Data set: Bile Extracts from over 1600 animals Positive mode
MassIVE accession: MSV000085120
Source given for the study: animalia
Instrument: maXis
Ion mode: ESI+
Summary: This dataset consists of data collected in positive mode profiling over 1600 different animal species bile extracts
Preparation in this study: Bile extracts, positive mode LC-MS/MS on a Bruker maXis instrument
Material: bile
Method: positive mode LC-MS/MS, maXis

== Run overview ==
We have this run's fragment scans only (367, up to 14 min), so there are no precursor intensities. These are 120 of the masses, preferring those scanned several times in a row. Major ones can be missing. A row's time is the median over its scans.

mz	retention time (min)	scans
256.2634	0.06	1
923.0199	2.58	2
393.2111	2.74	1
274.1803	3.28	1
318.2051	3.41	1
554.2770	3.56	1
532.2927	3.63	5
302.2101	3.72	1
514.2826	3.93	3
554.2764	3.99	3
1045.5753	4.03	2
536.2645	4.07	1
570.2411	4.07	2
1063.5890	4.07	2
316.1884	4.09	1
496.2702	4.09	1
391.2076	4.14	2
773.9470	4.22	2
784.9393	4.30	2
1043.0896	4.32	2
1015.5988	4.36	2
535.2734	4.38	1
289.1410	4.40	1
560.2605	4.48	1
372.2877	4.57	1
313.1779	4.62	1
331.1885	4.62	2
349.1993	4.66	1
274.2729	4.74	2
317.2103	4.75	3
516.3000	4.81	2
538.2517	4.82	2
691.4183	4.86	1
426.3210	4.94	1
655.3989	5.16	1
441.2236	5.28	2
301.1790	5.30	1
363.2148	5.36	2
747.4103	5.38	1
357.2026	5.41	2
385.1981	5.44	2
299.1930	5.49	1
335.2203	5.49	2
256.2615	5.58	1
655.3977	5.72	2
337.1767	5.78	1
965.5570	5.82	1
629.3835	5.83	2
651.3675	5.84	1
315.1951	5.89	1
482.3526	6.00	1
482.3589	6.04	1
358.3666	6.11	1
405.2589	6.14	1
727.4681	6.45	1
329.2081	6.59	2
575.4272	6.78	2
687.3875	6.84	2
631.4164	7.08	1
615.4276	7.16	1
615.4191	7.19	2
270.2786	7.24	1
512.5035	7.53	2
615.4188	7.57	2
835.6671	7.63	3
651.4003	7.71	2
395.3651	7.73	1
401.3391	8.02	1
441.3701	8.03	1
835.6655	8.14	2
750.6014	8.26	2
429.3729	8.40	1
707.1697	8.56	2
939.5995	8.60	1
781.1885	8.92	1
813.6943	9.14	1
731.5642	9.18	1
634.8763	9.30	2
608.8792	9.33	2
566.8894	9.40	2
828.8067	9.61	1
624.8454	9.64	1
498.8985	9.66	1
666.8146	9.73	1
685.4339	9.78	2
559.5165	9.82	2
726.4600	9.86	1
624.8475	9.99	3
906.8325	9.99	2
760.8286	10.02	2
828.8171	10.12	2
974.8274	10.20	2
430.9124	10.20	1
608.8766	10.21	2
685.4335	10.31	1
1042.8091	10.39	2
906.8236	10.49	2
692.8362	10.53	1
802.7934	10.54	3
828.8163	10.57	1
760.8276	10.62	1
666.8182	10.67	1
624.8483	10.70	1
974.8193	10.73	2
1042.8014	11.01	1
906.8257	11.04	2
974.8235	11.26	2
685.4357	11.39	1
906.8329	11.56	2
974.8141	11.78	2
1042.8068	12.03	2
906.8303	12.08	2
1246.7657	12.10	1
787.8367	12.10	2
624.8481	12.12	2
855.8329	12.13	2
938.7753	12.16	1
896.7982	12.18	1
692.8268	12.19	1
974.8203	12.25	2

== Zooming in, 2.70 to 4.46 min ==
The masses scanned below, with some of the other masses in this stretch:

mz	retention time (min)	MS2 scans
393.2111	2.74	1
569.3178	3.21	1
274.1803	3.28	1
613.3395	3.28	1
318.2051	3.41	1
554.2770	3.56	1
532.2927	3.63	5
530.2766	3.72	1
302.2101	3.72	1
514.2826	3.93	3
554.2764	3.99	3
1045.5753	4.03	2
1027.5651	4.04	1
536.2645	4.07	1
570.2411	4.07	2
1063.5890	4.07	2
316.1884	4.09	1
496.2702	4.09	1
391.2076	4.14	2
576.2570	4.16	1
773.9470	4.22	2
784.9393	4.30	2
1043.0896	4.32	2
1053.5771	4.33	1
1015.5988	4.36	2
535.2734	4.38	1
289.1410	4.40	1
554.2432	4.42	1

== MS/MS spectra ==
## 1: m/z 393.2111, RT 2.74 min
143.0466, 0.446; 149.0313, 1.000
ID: Tentative composition C16H34NaO9+. This ion alone may not settle the call.

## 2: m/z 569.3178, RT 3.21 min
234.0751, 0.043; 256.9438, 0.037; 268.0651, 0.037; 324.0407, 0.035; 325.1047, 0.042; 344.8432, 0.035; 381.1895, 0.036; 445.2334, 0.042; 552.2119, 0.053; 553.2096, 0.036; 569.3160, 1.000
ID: The ion is C24H50NaO13+. This ion alone may not settle the call.

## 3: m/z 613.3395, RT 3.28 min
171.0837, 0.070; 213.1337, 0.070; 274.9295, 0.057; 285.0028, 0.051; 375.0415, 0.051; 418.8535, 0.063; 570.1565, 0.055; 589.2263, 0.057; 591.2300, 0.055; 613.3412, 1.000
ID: The ion is C26H54NaO14+. This ion alone may not settle the call.

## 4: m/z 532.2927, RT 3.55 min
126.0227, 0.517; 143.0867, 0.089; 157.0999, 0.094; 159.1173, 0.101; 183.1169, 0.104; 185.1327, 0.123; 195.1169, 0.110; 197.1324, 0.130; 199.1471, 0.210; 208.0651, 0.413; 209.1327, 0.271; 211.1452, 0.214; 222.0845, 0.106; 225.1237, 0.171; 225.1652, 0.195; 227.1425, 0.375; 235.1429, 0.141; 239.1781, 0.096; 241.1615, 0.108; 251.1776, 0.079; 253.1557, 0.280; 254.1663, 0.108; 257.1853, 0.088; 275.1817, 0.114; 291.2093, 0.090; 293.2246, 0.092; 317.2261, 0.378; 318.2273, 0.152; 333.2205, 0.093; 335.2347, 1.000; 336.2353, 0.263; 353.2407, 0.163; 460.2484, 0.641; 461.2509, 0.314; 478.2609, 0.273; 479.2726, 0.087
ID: Likely formula C26H45NO8S ([M+H]+, ion C26H46NO8S+). Estimated probability 0.94.
Peak formulas, by exact mass: 126.0227 C2H8NO3S+; 143.0867 C11H11+; 157.0999 C12H13+; 159.1173 C12H15+; 183.1169 C14H15+; 185.1327 C14H17+; 195.1169 C15H15+; 197.1324 C15H17+; 199.1471 C15H19+; 208.0651 C7H14NO4S+; 209.1327 C16H17+; 227.1425 C16H19O+; 239.1781 C18H23+; 241.1615 C14H25OS+; 251.1776 C19H23+; 275.1817 C18H27S+; 291.2093 C22H27+; 333.2205 C24H29O+; 335.2347 C24H31O+; 460.2484 C26H38NO4S+; 478.2609 C26H40NO5S+ loss of 3 H2O

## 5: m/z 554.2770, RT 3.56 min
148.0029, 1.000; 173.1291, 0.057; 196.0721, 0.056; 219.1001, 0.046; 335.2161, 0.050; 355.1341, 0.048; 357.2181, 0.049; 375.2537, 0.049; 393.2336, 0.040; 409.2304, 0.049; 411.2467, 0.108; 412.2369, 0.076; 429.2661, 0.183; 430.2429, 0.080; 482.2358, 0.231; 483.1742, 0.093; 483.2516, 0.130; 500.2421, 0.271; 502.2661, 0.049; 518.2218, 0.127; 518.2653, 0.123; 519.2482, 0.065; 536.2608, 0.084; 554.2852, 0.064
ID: Comes out with scan 4, and together they fit one molecule, C26H45NO8S, as [M+H]+ there and [M+Na]+ here. That would make the ion C26H45NNaO8S+.
Peak formulas, by exact mass: 335.2161 C18H32NaO4+; 355.1341 C15H24NaO8+ loss of C11H21NS; 412.2369 C18H38NO7S+ loss of C8H7NaO; 536.2608 C26H43NNaO7S+ loss of H2O

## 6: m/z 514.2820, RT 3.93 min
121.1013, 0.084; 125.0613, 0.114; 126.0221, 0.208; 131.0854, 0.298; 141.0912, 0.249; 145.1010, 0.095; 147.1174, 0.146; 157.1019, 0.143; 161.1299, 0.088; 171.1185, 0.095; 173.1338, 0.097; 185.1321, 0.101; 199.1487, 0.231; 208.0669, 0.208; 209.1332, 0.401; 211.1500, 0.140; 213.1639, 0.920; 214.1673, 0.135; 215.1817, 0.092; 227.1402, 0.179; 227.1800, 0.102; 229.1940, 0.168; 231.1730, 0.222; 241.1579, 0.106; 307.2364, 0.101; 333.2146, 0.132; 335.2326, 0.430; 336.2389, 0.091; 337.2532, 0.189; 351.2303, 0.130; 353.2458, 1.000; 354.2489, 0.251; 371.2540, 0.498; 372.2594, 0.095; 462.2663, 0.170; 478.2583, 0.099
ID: Tentative composition C26H44NO7S+. Estimated probability 0.53.
Peak formulas, by exact mass: 121.1013 C9H13+; 126.0221 C2H8NO3S+; 131.0854 C10H11+; 141.0912 C8H13O2+; 145.1010 C11H13+; 147.1174 C11H15+; 157.1019 C12H13+; 171.1185 C10H19S+; 173.1338 C13H17+; 185.1321 C14H17+; 199.1487 C15H19+; 209.1332 C16H17+; 211.1500 C13H23S+; 213.1639 C16H21+; 215.1817 C13H27S+; 227.1800 C17H23+; 229.1940 C17H25+; 231.1730 C16H23O+; 241.1579 C17H21O+; 351.2303 C24H31O2+; 353.2458 C24H33O2+; 371.2540 C24H35O3+; 478.2583 C26H40NO5S+ loss of 2 H2O

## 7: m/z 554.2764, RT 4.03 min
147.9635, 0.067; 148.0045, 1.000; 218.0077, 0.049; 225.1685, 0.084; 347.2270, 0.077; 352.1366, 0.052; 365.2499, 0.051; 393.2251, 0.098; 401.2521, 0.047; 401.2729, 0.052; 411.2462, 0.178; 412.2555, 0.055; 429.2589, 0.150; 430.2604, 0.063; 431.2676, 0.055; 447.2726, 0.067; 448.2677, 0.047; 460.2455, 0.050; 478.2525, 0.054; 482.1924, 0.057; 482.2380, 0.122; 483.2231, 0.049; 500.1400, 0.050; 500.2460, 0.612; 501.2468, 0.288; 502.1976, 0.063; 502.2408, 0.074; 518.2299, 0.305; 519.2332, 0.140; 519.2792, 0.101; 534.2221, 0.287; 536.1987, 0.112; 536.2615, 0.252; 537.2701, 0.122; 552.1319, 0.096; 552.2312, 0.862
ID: Likely formula C26H45NO8S ([M+Na]+, ion C26H45NNaO8S+). Estimated probability 0.91. Likely class: Steroids and steroid derivatives.
Peak formulas, by exact mass: 148.0045 C2H7NNaO3S+; 225.1685 C14H25S+; 429.2589 C24H38NaO5+ loss of C2H7NO3S; 502.2408 C22H41NNaO8S+ loss of C4H4; 536.2615 C26H43NNaO7S+ loss of H2O

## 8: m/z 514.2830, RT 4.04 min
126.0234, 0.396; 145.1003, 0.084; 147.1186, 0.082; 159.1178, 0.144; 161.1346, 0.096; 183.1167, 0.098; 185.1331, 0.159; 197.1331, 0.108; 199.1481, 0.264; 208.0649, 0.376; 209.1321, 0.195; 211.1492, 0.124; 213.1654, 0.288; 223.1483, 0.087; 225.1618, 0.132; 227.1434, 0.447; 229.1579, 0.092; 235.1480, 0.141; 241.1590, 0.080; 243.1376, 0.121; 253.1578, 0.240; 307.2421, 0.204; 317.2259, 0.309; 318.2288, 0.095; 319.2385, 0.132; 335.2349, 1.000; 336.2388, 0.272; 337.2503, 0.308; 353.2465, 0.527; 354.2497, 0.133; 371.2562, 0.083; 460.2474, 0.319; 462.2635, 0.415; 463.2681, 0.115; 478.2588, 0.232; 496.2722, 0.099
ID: The ion is C26H44NO7S+. Estimated probability 1.00.
Peak formulas, by exact mass: 145.1003 C11H13+; 147.1186 C8H19S+; 159.1178 C12H15+; 161.1346 C9H21S+; 183.1167 C14H15+; 185.1331 C14H17+; 197.1331 C15H17+; 199.1481 C15H19+; 208.0649 C7H14NO4S+; 209.1321 C16H17+; 223.1483 C17H19+; 225.1618 C17H21+; 227.1434 C16H19O+; 229.1579 C16H21O+; 235.1480 C18H19+; 241.1590 C17H21O+; 243.1376 C16H19O2+; 253.1578 C18H21O+; 317.2259 C24H29+; 319.2385 C24H31+; 335.2349 C24H31O+; 337.2503 C24H33O+; 353.2465 C24H33O2+; 371.2562 C24H35O3+; 478.2588 C26H40NO5S+ loss of 2 H2O; 496.2722 C26H42NO6S+ loss of H2O

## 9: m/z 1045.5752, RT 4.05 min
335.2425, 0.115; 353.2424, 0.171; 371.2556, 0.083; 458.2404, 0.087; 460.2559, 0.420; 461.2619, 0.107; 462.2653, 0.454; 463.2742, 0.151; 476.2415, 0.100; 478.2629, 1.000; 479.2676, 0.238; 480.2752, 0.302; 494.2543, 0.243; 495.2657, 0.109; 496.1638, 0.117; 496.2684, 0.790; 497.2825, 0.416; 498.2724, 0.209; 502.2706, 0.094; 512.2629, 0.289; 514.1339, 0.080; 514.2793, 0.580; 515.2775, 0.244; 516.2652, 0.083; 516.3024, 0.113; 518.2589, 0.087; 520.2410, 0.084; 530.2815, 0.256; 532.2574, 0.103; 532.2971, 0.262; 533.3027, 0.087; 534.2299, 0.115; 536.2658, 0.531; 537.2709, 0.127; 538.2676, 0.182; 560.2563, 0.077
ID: Tentative composition C52H89N2O15S2+. This ion alone may not settle the call. Estimated probability 0.69.
Peak formulas, by exact mass: 353.2424 C19H33N2O4+

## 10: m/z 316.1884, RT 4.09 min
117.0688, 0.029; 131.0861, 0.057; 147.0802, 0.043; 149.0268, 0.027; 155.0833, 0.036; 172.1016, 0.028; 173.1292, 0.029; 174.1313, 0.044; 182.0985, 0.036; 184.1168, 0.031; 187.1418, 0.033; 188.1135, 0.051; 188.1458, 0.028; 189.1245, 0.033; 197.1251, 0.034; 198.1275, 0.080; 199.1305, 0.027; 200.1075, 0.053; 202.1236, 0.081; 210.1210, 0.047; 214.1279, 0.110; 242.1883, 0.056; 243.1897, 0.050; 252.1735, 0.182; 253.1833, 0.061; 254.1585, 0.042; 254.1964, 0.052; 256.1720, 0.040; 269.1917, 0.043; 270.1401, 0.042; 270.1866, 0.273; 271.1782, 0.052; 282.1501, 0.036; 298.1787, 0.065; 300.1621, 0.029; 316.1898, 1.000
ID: Tentative composition C19H26NO3+. Estimated probability 0.52.
Peak formulas, by exact mass: 117.0688 C9H9+ loss of C10H17NO3; 131.0861 C10H11+ loss of C9H15NO3; 147.0802 C10H11O+ loss of C9H15NO2; 198.1275 C14H16N+ loss of C5H10O3; 200.1075 C13H14NO+ loss of C6H12O2; 202.1236 C13H16NO+ loss of C6H10O2; 242.1883 C17H24N+ loss of C2H2O3; 252.1735 C18H22N+ loss of CH2O2 + H2O; 270.1866 C18H24NO+ loss of CH2O2; 282.1501 C18H20NO2+; 298.1787 C19H24NO2+ loss of H2O; 316.1898 precursor

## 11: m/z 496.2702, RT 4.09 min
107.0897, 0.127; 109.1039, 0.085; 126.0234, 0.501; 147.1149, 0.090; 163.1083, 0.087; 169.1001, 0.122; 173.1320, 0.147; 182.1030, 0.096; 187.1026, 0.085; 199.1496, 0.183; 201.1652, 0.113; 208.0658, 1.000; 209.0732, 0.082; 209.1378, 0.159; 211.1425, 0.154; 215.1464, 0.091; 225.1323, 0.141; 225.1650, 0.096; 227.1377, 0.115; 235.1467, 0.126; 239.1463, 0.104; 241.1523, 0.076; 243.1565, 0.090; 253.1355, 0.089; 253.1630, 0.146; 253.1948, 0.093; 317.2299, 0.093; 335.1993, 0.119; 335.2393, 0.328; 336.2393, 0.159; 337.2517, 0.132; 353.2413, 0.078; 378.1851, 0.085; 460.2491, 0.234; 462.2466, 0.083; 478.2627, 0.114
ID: The ion is C26H42NO6S+. Estimated probability 0.93. Likely class: Steroids and steroid derivatives.
Peak formulas, by exact mass: 169.1001 C13H13+; 173.1320 C13H17+; 182.1030 C6H16NO5+; 209.1378 C9H21O5+; 215.1464 C12H23OS+; 235.1467 C18H19+; 243.1565 C13H23O4+; 253.1948 C19H25+; 335.1993 C23H27O2+; 336.2393 C16H34NO6+ loss of C10H8S; 337.2517 C24H33O+; 460.2491 C26H38NO4S+ loss of 2 H2O; 478.2627 C26H40NO5S+ loss of H2O
Candidates, with the chance of each: 0.08 CC(CCC(=O)NCCS(=O)(=O)O)C1C(O)CC2C3C(O)CC4CC(=O)CCC4(C)C3CCC21C as [M+H-H2O]+ (in silico); 0.04 CC(CCC(=O)NCCS(=O)(=O)O)C1CCC2C3C=CC4CC(=O)CCC4(C)C3CC(O)C12C as [M+H]+ (in silico); 0.88 not listed

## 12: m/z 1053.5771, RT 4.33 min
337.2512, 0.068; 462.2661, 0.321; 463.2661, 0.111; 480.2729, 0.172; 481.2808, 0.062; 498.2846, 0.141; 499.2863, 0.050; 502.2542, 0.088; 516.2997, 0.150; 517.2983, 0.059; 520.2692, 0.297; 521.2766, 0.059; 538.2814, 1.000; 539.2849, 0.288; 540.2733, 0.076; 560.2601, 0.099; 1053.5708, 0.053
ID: The ion is C52H90N2NaO14S2+. Much of the strong signal is not assigned to this ion.

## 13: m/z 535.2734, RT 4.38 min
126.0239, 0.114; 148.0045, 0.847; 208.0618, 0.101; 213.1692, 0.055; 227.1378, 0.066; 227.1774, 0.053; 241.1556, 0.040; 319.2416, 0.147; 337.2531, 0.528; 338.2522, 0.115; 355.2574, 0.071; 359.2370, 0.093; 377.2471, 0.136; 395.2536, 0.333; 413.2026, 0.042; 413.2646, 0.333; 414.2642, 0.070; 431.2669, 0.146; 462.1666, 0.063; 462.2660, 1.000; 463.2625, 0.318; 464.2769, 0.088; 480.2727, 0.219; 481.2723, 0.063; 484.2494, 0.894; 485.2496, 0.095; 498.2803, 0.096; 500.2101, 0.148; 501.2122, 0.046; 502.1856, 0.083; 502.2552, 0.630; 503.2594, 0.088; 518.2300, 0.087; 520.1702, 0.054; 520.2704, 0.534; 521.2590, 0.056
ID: Tentative composition C27H44NaO7S+. This ion alone may not settle the call. Estimated probability 0.66.
Peak formulas, by exact mass: 241.1556 C15H22NaO+; 355.2574 C22H36NaO2+ loss of C5H8O5S; 359.2370 C21H36NaOS+ loss of C6H8O6; 413.2026 C21H33O6S+ loss of C6H11NaO; 463.2625 C24H40NaO7+ loss of C3H4S

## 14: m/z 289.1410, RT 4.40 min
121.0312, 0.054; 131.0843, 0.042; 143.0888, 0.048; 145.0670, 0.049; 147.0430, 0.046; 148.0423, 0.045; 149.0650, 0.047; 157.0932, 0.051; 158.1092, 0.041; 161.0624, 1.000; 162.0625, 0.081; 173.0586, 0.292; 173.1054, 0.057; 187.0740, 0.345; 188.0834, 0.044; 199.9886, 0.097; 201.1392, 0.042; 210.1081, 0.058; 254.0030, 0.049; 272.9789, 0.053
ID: Tentative composition C17H21O4+. This scan alone may not settle the call. Much of the strong signal is not assigned to this ion.

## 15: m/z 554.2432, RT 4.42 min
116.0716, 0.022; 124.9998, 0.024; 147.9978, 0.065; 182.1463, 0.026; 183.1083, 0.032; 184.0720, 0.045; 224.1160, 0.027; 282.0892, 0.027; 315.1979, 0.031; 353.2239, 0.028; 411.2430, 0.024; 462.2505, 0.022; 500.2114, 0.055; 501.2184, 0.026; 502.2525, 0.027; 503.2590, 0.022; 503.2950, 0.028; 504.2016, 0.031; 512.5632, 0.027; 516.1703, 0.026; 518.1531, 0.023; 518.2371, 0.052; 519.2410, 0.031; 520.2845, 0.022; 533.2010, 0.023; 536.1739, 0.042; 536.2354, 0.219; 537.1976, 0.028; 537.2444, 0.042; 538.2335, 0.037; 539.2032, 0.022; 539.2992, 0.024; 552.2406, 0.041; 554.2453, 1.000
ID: Tentative composition C29H36N3O8+. This scan alone may not settle the call. Estimated probability 0.71.
Peak formulas, by exact mass: 116.0716 C5H10NO2+; 184.0720 C7H10N3O3+; 224.1160 C14H14N3+; 411.2430 C28H31N2O+ loss of CH5NO7; 501.2184 C26H33N2O8+ loss of C3H3N; 536.2354 C29H34N3O7+ loss of H2O; 554.2453 precursor

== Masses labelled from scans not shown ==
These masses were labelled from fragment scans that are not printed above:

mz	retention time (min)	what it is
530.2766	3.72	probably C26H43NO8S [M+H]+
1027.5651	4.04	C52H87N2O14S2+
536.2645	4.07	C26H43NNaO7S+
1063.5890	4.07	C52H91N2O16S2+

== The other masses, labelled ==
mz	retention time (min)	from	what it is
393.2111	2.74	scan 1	tentatively C16H34NaO9+
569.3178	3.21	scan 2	probably C24H50NaO13+
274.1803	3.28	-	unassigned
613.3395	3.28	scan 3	probably C26H54NaO14+
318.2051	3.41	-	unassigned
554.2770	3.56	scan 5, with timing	probably [M+Na]+ of the molecule that gives 532.2927 (C26H45NO8S)
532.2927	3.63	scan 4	probably C26H45NO8S [M+H]+
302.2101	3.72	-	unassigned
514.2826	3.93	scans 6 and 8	tentatively C26H44NO7S+
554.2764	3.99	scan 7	probably C26H45NO8S [M+Na]+
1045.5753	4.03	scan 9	tentatively C52H89N2O15S2+
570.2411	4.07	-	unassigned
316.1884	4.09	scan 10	tentatively C19H26NO3+
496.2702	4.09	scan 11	C26H42NO6S+
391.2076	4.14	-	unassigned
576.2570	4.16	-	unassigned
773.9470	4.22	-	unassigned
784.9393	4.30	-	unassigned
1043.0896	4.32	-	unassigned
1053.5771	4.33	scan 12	probably C52H90N2NaO14S2+ (the spectrum may be mixed)
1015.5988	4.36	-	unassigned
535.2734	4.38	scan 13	tentatively C27H44NaO7S+
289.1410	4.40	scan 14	tentatively C17H21O4+ (the spectrum may be mixed)
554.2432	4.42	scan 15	tentatively C29H36N3O8+

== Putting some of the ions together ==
- At 3.63 min, 2 masses probably come from one molecule, C26H45NO8S: 532.2927 [M+H]+ and 554.2770 [M+Na]+.